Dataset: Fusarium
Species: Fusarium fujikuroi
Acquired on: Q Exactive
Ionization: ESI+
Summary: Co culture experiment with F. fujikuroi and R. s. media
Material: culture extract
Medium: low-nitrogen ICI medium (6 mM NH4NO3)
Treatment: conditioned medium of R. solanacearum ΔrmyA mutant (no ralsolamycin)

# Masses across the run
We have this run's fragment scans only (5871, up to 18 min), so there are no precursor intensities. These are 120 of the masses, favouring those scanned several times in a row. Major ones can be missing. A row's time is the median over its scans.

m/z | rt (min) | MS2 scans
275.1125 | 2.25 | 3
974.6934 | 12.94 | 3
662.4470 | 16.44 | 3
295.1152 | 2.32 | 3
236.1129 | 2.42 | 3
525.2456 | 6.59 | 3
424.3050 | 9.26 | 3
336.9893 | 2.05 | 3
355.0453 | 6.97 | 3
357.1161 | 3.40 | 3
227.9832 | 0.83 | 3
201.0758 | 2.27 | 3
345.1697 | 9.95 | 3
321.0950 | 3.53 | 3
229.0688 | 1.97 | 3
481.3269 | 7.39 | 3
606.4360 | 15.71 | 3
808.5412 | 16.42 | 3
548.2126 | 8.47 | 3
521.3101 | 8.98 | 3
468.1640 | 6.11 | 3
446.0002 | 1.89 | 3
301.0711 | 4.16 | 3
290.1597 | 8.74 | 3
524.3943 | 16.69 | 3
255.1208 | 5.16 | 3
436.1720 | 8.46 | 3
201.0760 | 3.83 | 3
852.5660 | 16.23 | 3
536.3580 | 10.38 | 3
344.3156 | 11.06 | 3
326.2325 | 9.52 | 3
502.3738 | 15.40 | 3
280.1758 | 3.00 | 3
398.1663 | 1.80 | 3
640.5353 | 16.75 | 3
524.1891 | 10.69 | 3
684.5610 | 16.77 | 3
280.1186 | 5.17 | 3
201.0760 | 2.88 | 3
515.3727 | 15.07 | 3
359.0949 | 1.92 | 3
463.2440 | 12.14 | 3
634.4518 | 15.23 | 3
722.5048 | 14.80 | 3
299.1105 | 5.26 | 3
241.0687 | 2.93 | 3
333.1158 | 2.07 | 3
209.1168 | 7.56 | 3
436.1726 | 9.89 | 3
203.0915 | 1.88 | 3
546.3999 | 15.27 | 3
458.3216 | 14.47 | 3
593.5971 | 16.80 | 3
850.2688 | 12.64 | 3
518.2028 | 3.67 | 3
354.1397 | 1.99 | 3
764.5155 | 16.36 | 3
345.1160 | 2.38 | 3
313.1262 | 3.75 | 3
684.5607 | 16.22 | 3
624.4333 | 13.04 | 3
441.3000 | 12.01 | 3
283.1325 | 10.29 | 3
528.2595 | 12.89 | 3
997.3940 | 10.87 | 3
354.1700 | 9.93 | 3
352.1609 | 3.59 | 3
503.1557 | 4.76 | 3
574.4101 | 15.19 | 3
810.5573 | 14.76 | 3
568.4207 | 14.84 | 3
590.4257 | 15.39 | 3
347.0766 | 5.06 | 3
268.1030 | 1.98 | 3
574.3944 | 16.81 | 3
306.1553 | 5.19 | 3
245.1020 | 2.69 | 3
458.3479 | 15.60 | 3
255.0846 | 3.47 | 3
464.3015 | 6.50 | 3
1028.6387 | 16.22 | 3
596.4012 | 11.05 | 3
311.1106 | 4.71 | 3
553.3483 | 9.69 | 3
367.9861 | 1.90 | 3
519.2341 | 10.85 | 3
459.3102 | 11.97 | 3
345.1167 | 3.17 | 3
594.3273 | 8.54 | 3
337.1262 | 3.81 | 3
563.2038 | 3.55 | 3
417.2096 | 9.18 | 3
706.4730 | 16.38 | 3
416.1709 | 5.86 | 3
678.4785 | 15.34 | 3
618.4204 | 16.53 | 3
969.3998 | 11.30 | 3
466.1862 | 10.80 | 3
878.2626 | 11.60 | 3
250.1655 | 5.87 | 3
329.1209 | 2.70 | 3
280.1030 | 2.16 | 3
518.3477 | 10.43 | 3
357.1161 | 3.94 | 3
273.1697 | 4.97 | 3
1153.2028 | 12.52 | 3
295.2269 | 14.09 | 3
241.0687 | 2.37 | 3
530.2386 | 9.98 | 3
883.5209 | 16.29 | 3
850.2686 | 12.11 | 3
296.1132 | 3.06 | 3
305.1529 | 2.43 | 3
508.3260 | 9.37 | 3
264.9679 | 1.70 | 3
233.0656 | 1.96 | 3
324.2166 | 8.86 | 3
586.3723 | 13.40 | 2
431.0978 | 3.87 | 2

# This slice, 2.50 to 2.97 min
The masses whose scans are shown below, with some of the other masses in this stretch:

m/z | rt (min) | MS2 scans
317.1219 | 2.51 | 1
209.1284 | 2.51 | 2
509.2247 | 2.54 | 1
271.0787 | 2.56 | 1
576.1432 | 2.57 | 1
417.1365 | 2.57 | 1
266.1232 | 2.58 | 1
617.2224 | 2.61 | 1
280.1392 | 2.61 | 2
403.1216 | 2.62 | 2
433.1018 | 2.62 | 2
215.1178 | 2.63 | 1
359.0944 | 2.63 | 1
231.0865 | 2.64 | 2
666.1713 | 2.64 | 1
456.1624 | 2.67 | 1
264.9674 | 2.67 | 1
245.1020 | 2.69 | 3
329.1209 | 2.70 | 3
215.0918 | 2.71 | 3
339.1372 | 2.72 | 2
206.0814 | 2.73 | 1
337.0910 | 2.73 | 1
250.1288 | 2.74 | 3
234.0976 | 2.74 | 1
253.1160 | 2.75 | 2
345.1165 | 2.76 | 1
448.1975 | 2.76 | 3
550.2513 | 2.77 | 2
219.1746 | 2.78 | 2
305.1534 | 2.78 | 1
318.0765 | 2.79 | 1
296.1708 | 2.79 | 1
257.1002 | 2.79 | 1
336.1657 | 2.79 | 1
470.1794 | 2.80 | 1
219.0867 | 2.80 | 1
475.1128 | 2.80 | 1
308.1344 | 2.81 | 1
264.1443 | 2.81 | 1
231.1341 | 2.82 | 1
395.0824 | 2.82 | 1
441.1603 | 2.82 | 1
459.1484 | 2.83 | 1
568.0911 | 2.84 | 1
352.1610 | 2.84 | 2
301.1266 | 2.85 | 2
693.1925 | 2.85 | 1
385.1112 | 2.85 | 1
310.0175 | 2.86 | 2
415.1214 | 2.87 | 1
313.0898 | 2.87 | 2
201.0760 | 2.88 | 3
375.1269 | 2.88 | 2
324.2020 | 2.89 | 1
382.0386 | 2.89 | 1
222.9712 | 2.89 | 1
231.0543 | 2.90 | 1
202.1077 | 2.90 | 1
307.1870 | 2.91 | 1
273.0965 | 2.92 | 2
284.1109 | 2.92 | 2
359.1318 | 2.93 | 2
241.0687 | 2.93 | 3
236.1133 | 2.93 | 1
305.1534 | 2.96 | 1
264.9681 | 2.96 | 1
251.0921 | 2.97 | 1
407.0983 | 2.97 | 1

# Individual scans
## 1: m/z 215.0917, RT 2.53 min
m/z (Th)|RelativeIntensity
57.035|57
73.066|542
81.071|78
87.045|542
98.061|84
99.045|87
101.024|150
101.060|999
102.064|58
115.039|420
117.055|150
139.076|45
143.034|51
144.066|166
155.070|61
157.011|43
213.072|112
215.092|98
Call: Best ion formula, uncertain: C10H15O5+. Another ion of the same compound would help confirm this. Confidence 0.89.
Peak assignments: 215.092: precursor; 155.070: C8H11O3+ (loss of C2H4O2); 143.034: C6H7O4+ (loss of C4H8O); 139.076: C8H11O2+ (loss of C2H4O3); 117.055: C5H9O3+ (loss of C5H6O2); 115.039: C5H7O3+; 101.060: C5H9O2+; 101.024: C4H5O3+; 99.045: C5H7O2+; 87.045: C4H7O2+; 81.071: C6H9+; 73.066: C4H9O+; 57.035: C3H5O+

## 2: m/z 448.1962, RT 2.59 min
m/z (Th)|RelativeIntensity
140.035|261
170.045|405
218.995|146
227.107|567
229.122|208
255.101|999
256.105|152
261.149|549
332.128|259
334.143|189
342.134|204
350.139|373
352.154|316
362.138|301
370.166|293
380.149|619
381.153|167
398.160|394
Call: Ion C23H30NO8+, likely [M+H]+ of C23H29NO8; structure open. Confidence 0.98.
Peak assignments: 398.160: C22H24NO6+; 380.149: C22H22NO5+; 370.166: C21H24NO5+ (loss of C2H6O3); 362.138: C19H22O7+•; 352.154: C21H22NO4+; 350.139: C21H20NO4+; 342.134: C19H20NO5+; 334.143: C21H20NO3+; 332.128: C21H18NO3+; 261.149: C16H21O3+; 255.101: C16H15O3+; 229.122: C15H17O2+; 227.107: C15H15O2+; 170.045: C7H8NO4+; 140.035: C6H6NO3+

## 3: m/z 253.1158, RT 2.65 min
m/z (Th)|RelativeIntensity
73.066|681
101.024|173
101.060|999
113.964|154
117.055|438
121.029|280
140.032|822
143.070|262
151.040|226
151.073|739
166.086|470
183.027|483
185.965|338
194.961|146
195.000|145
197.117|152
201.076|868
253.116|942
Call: Fragments with one fitting formula: 117.055 C5H9O3+, 101.060 C5H9O2+, 101.024 C4H5O3+, 73.066 C4H9O+. Formula: undetermined. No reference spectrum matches.

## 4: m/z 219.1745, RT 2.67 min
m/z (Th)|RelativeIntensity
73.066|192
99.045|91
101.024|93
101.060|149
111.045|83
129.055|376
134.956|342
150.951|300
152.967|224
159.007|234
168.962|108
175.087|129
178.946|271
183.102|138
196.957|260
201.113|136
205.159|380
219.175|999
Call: Best ion formula, uncertain: C15H23O+. A better scan would help confirm this. Much of the strong signal is not assigned to this ion.

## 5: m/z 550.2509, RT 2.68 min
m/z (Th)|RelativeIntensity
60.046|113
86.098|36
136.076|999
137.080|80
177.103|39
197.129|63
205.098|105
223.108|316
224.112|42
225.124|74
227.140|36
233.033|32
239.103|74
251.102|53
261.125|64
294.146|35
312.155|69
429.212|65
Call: Ion C25H36N5O9+, likely [M+H]+ of C25H35N5O9; structure open. Confidence 0.96. Class: Polypeptides.
Structure candidates for C25H35N5O9 [M+H]+, most likely first: CC(C)CC(NC(=O)C1CCC(=O)N1)C(=O)NC(CO)C(=O)NC(Cc1ccc(O)cc1)C(=O)NCC(=O)O (in silico), p=12%; CCC(C)C(NC(=O)C1CCC(=O)N1)C(=O)NC(CO)C(=O)NC(Cc1ccc(O)cc1)C(=O)NCC(=O)O (in silico), p=4%; not listed, p=84%
Peak assignments: 261.125: C14H17N2O3+; 225.124: C11H17N2O3+; 223.108: C11H15N2O3+; 205.098: C11H13N2O2+; 197.129: C10H17N2O2+; 136.076: C8H10NO+; 60.046: C2H6NO+

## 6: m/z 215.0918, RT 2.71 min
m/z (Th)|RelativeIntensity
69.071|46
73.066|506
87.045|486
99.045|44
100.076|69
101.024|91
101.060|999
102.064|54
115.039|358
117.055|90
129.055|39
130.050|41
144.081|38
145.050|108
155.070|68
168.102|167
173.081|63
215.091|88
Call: Best ion formula, uncertain: C10H15O5+. Another ion of the same compound would help confirm this. Confidence 0.59.
Peak assignments: 215.091: precursor; 173.081: C8H13O4+ (loss of C2H2O); 155.070: C8H11O3+ (loss of C2H4O2); 145.050: C6H9O4+ (loss of C4H6O); 117.055: C5H9O3+ (loss of C5H6O2); 115.039: C5H7O3+; 101.060: C5H9O2+; 101.024: C4H5O3+; 99.045: C5H7O2+; 87.045: C4H7O2+; 73.066: C4H9O+; 69.071: C5H9+

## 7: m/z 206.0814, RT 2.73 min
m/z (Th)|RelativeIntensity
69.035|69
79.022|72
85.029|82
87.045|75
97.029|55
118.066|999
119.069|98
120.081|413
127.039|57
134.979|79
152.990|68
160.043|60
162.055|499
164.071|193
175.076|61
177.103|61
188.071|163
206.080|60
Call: Ion C11H12NO3+, likely [M+H]+ of C11H11NO3; structure open. Confidence 0.92.
Peak assignments: 206.080: precursor; 188.071: C11H10NO2+ (loss of H2O); 164.071: C9H10NO2+ (loss of C2H2O); 162.055: C9H8NO2+ (loss of C2H4O); 127.039: C6H7O3+ (loss of C5H5N); 120.081: C8H10N+ (loss of C3H2O3); 118.066: C8H8N+ (loss of C3H4O3); 97.029: C5H5O2+; 87.045: C4H7O2+; 85.029: C4H5O2+; 69.035: C4H5O+

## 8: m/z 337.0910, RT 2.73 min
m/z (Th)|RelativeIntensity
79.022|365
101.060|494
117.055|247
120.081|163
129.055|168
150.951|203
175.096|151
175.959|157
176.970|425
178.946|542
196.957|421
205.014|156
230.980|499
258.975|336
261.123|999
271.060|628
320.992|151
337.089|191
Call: Reads as calcium adduct ion (CaC14H21N2O3S+). Confidence 0.57.

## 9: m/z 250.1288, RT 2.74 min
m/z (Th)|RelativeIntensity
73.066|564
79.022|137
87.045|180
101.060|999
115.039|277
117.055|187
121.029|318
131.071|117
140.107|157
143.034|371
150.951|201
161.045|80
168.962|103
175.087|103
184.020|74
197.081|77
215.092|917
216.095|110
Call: Ion C10H20NO6+, likely [M+NH4]+ of C10H16O6; structure open. Confidence 0.78.
Peak assignments: 215.092: C10H15O5+ (loss of H2O + NH3); 197.081: C10H13O4+ (loss of 2 H2O + NH3); 161.045: C6H9O5+ (loss of C4H11NO); 131.071: C6H11O3+; 121.029: C7H5O2+; 117.055: C5H9O3+; 115.039: C5H7O3+; 101.060: C5H9O2+; 87.045: C4H7O2+; 73.066: C4H9O+

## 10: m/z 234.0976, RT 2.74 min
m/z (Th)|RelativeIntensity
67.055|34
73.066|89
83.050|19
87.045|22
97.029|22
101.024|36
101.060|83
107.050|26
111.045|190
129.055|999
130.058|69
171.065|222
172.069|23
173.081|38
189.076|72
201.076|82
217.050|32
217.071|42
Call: Ion C9H16NO6+, likely [M+NH4]+ of C9H12O6; structure open. Confidence 0.91.
Peak assignments: 217.071: C9H13O6+ (loss of NH3); 189.076: C8H13O5+ (loss of CH3NO); 171.065: C8H11O4+ (loss of CH5NO2); 129.055: C6H9O3+; 111.045: C6H7O2+; 101.060: C5H9O2+; 73.066: C4H9O+

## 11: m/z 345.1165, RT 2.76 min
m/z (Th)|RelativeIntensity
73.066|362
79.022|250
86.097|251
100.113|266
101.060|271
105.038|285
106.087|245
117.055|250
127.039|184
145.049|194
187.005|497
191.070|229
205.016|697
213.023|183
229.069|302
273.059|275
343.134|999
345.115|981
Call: Fragments with one fitting formula: 127.039 C6H7O3+, 117.055 C5H9O3+, 106.087 C4H12NO2+, 101.060 C5H9O2+, 100.113 C6H14N+, 86.097 C5H12N+, 73.066 C4H9O+. Possible markers: 86.097 (leucine or isoleucine immonium). Formula: undetermined. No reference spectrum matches.

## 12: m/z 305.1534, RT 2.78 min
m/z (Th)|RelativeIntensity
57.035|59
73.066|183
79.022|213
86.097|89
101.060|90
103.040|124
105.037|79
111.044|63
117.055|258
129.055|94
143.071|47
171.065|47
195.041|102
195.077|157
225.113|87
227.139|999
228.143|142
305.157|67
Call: Fragments with one fitting formula: 129.055 C6H9O3+, 117.055 C5H9O3+, 111.044 C6H7O2+, 103.040 C4H7O3+, 101.060 C5H9O2+, 86.097 C5H12N+, 73.066 C4H9O+. Ranked ion formulas (unconfirmed): C13H25N2O4S+, score 0.17. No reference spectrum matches.

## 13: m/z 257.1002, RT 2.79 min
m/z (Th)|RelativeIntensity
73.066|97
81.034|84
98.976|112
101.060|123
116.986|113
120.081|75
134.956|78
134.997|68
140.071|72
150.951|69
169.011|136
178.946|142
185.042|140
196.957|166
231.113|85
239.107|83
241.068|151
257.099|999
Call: Fragments with one fitting formula: 120.081 C8H10N+, 101.060 C5H9O2+, 81.034 C5H5O+, 73.066 C4H9O+. Possible markers: 120.081 (phenylalanine immonium). Formula: undetermined. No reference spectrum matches.

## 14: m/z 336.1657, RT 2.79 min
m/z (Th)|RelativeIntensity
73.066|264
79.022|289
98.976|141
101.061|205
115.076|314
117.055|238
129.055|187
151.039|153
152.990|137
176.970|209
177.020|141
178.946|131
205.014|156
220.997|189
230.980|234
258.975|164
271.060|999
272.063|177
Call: Best ion formula, uncertain: C14H26NO8+. A better scan would help confirm this. Much of the strong signal is not assigned to this ion.

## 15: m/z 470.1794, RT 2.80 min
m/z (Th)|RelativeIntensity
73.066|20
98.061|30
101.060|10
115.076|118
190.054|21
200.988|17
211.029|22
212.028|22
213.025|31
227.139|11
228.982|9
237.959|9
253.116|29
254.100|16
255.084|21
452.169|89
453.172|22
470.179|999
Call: Ion C23H29NNaO8+, likely [M+Na]+ of C23H29NO8; structure open. Another ion of the same compound would help confirm this. Confidence 0.89.
Peak assignments: 470.179: precursor; 452.169: C23H27NNaO7+ (loss of H2O); 255.084: C10H16NaO6+; 115.076: C6H11O2+; 101.060: C5H9O2+; 98.061: C5H8NO+; 73.066: C4H9O+

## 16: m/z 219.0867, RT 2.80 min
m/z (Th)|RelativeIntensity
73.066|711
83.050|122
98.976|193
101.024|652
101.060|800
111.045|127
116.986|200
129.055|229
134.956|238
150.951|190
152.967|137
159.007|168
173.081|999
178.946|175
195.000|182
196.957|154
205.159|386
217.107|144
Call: Composition C9H15O6+; not identified further. Confidence 0.95.
Peak assignments: 173.081: C8H13O4+ (loss of CH2O2); 129.055: C6H9O3+ (loss of C3H6O3); 111.045: C6H7O2+; 101.060: C5H9O2+; 101.024: C4H5O3+; 83.050: C5H7O+; 73.066: C4H9O+

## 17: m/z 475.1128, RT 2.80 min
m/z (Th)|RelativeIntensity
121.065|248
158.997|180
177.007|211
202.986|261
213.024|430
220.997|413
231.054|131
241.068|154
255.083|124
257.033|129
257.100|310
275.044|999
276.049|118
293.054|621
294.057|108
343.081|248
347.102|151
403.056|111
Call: Reads as iron adduct ion (FeC16H27N4O9+). Confidence 0.53.

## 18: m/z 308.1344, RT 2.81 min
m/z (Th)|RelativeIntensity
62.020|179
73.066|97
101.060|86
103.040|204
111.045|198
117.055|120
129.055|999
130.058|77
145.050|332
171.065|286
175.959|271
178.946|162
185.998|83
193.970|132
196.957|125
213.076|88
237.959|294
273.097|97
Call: Ion C12H22NO8+, likely [M+NH4]+ of C12H18O8; structure open. Confidence 0.77.
Peak assignments: 273.097: C12H17O7+ (loss of H2O + NH3); 213.076: C10H13O5+; 171.065: C8H11O4+; 145.050: C6H9O4+; 129.055: C6H9O3+; 117.055: C5H9O3+; 111.045: C6H7O2+; 103.040: C4H7O3+; 101.060: C5H9O2+; 73.066: C4H9O+

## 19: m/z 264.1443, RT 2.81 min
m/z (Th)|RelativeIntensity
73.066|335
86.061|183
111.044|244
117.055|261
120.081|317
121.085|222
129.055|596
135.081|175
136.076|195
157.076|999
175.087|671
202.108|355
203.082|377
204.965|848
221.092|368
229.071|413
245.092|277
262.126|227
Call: Best ion formula, uncertain: C11H22NO6+. A better scan would help confirm this. Much of the strong signal is not assigned to this ion.

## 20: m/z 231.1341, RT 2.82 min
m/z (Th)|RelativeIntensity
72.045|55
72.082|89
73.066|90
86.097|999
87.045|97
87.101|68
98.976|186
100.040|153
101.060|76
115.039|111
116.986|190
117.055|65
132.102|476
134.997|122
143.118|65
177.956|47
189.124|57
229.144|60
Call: Ion C10H19N2O4+, likely [M+H]+ of C10H18N2O4; structure open. Confidence 0.91.
Peak assignments: 189.124: C8H17N2O3+ (loss of C2H2O); 143.118: C7H15N2O+ (loss of C3H4O3); 132.102: C6H14NO2+ (loss of C4H5NO2); 117.055: C5H9O3+; 115.039: C5H7O3+; 101.060: C5H9O2+; 100.040: C4H6NO2+; 87.045: C4H7O2+; 86.097: C5H12N+; 73.066: C4H9O+; 72.082: C4H10N+; 72.045: C3H6NO+

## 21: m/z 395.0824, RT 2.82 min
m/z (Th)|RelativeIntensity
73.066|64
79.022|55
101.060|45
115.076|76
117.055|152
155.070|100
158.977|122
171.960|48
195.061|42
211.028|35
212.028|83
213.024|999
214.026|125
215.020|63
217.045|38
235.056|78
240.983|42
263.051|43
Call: Fragments with one fitting formula: 117.055 C5H9O3+, 115.076 C6H11O2+, 73.066 C4H9O+. Formula: undetermined. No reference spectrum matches.

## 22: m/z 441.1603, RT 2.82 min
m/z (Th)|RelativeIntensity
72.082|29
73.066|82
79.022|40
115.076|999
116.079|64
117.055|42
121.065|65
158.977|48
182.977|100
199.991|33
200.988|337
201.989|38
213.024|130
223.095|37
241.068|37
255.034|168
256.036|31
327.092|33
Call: Fragments with one fitting formula: 121.065 C8H9O+, 115.076 C6H11O2+, 73.066 C4H9O+. Formula: undetermined. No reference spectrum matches.

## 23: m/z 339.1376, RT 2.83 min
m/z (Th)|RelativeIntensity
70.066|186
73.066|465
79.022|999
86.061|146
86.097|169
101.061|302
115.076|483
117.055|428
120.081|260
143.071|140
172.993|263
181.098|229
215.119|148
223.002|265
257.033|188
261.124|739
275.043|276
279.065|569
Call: Fragments with one fitting formula: 120.081 C8H10N+, 117.055 C5H9O3+, 115.076 C6H11O2+, 101.061 C5H9O2+, 86.097 C5H12N+, 86.061 C4H8NO+, 73.066 C4H9O+, 70.066 C4H8N+. Possible markers: 120.081 (phenylalanine immonium), 86.097 (leucine or isoleucine immonium), 70.066 (proline immonium). Formula: undetermined. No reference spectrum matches.

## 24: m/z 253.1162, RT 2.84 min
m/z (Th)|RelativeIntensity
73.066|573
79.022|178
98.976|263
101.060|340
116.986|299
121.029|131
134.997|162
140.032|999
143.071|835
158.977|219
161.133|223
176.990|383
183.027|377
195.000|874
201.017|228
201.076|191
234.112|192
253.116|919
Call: Appears at about the same time as scan 20, and together they fit one molecule, C10H18N2O4, as [M+H]+ there and [M+Na]+ here. So this ion is probably C10H18N2NaO4+.
Peak assignments: 253.116: precursor; 143.071: C7H11O3+; 140.032: C4H7NNaO3+; 121.029: C7H5O2+; 101.060: C5H9O2+; 73.066: C4H9O+

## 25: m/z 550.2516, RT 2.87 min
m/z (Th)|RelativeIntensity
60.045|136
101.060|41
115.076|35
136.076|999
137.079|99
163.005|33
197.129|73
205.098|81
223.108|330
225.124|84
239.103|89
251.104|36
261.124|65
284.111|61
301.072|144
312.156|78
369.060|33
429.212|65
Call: Ion C25H36N5O9+, likely [M+H]+ of C25H35N5O9; structure open. Confidence 0.89. Class: Polypeptides. A better scan would help confirm this.
Structure candidates for C25H35N5O9 [M+H]+, most likely first: CC(C)CC(NC(=O)C1CCC(=O)N1)C(=O)NC(CO)C(=O)NC(Cc1ccc(O)cc1)C(=O)NCC(=O)O (in silico), p=10%; CCC(C)C(NC(=O)C1CCC(=O)N1)C(=O)NC(CO)C(=O)NC(Cc1ccc(O)cc1)C(=O)NCC(=O)O (in silico), p=3%; not listed, p=87%
Peak assignments: 312.156: C14H22N3O5+; 261.124: C14H17N2O3+; 239.103: C11H15N2O4+; 225.124: C11H17N2O3+; 223.108: C11H15N2O3+; 205.098: C11H13N2O2+; 197.129: C10H17N2O2+; 136.076: C8H10NO+; 101.060: C5H9O2+; 60.045: C2H6NO+

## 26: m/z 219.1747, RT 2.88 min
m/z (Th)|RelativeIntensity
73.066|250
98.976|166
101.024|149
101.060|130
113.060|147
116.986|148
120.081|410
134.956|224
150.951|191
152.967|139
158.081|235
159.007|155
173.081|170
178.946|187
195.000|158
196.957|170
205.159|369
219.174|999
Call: Fragments with one fitting formula: 73.066 C4H9O+. Formula: undetermined. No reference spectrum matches.

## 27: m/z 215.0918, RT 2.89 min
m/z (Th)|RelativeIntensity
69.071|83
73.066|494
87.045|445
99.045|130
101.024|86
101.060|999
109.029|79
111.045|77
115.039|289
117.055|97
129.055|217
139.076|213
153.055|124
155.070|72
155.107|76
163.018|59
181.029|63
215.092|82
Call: Best ion formula, uncertain: C10H15O5+. This spectrum alone may not be enough to confirm it. Confidence 0.67.
Peak assignments: 215.092: precursor; 155.070: C8H11O3+ (loss of C2H4O2); 153.055: C8H9O3+ (loss of C2H6O2); 139.076: C8H11O2+ (loss of C2H4O3); 129.055: C6H9O3+ (loss of C4H6O2); 117.055: C5H9O3+ (loss of C5H6O2); 115.039: C5H7O3+; 111.045: C6H7O2+; 109.029: C6H5O2+; 101.060: C5H9O2+; 101.024: C4H5O3+; 99.045: C5H7O2+; 87.045: C4H7O2+; 73.066: C4H9O+; 69.071: C5H9+

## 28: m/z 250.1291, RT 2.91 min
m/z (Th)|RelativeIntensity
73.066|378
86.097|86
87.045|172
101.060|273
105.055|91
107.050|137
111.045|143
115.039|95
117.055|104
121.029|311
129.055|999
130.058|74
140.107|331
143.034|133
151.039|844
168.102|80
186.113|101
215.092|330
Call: Best ion formula, uncertain: C10H20NO6+. Confidence 0.72.
Peak assignments: 215.092: C10H15O5+ (loss of H2O + NH3); 186.113: C9H16NO3+ (loss of CH2O2 + H2O); 168.102: C9H14NO2+; 151.039: C8H7O3+; 140.107: C8H14NO+; 129.055: C6H9O3+; 121.029: C7H5O2+; 117.055: C5H9O3+; 115.039: C5H7O3+; 111.045: C6H7O2+; 107.050: C7H7O+; 105.055: C4H9O3+; 101.060: C5H9O2+; 87.045: C4H7O2+; 86.097: C5H12N+; 73.066: C4H9O+

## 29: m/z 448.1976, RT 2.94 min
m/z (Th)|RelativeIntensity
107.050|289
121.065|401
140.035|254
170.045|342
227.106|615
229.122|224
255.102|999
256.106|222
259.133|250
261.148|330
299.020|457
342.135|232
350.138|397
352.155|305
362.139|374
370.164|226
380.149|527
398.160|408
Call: Ion C23H30NO8+, likely [M+H]+ of C23H29NO8; structure open. A better scan would help confirm this. Confidence 0.72.
Peak assignments: 398.160: C22H24NO6+; 380.149: C22H22NO5+; 370.164: C18H26O8+•; 362.139: C22H20NO4+; 352.155: C21H22NO4+; 350.138: C18H22O7+•; 342.135: C19H20NO5+; 261.148: C16H21O3+; 259.133: C16H19O3+; 255.102: C16H15O3+; 227.106: C15H15O2+; 170.045: C7H8NO4+; 140.035: C6H6NO3+; 121.065: C8H9O+; 107.050: C7H7O+

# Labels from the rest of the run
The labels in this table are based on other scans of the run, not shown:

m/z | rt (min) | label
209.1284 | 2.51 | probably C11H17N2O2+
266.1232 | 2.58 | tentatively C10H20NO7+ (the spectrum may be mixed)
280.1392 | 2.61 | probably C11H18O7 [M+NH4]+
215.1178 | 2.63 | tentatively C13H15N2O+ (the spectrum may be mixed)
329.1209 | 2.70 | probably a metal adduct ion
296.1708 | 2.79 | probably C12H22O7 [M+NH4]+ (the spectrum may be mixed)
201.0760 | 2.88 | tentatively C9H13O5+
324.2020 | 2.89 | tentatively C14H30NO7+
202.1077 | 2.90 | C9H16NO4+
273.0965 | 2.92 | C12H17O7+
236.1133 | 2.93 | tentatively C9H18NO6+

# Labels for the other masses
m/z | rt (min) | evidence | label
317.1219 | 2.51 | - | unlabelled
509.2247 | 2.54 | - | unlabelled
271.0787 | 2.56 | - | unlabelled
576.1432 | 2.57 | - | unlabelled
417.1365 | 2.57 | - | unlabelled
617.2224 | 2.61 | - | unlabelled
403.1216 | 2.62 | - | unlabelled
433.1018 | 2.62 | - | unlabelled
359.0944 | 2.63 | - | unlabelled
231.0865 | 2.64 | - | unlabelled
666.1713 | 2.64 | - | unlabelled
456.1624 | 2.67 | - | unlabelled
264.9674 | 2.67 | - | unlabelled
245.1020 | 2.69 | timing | probably [M+H-H2O]+ of the molecule that gives 280.1392 (C11H18O7)
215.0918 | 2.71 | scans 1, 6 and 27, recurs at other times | tentatively C10H15O5+ (perhaps background, or a peak's tail)
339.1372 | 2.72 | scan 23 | unlabelled
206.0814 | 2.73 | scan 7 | probably C11H11NO3 [M+H]+
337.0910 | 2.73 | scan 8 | probably a calcium adduct ion
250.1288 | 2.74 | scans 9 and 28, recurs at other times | probably C10H16O6 [M+NH4]+ (perhaps background, or a peak's tail)
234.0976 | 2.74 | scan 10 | probably C9H12O6 [M+NH4]+
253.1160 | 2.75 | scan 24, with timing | probably [M+Na]+ of the molecule that gives 231.1341 (C10H18N2O4)
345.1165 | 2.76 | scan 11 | unlabelled
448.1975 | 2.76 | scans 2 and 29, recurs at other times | probably C23H29NO8 [M+H]+ (perhaps background, or a peak's tail)
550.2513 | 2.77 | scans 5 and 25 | probably C25H35N5O9 [M+H]+
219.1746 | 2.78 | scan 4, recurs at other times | tentatively C15H23O+ (the spectrum may be mixed) (perhaps background, or a peak's tail)
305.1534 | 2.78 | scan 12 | unlabelled
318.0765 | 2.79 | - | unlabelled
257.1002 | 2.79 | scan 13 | unlabelled
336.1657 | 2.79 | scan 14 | tentatively C14H26NO8+ (the spectrum may be mixed)
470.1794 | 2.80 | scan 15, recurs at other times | probably C23H29NO8 [M+Na]+ (perhaps background, or a peak's tail)
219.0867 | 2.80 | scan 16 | C9H15O6+
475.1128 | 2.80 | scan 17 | probably an iron adduct ion
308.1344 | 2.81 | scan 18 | probably C12H18O8 [M+NH4]+
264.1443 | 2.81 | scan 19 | tentatively C11H22NO6+ (the spectrum may be mixed)
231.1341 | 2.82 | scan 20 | probably C10H18N2O4 [M+H]+
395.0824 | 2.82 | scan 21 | unlabelled
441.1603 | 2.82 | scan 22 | unlabelled
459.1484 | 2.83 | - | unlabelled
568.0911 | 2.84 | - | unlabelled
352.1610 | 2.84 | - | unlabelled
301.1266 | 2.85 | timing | probably [M+Na]+ of the molecule that gives 296.1708 (C12H22O7)
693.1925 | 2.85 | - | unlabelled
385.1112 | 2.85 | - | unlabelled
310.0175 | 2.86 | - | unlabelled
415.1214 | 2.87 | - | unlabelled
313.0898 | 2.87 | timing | probably [M+Na]+ of the molecule that gives 308.1344 (C12H18O8)
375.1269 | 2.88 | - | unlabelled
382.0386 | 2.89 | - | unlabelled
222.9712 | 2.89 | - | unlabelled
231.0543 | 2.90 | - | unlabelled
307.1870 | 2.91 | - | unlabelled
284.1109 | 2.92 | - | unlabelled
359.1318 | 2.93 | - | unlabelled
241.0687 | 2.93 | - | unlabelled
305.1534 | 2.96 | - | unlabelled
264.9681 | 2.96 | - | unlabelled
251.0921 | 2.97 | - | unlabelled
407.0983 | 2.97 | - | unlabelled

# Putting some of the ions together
- At 2.61 min, 2 masses probably come from one molecule, C11H18O7: 280.1392 [M+NH4]+ and 245.1020 [M+H-H2O]+.
- At 2.79 min, 2 masses probably come from one molecule, C12H22O7: 296.1708 [M+NH4]+ and 301.1266 [M+Na]+.
- At 2.81 min, 2 masses probably come from one molecule, C12H18O8: 308.1344 [M+NH4]+ and 313.0898 [M+Na]+.
- At 2.82 min, 2 masses probably come from one molecule, C10H18N2O4: 231.1341 [M+H]+ and 253.1160 [M+Na]+.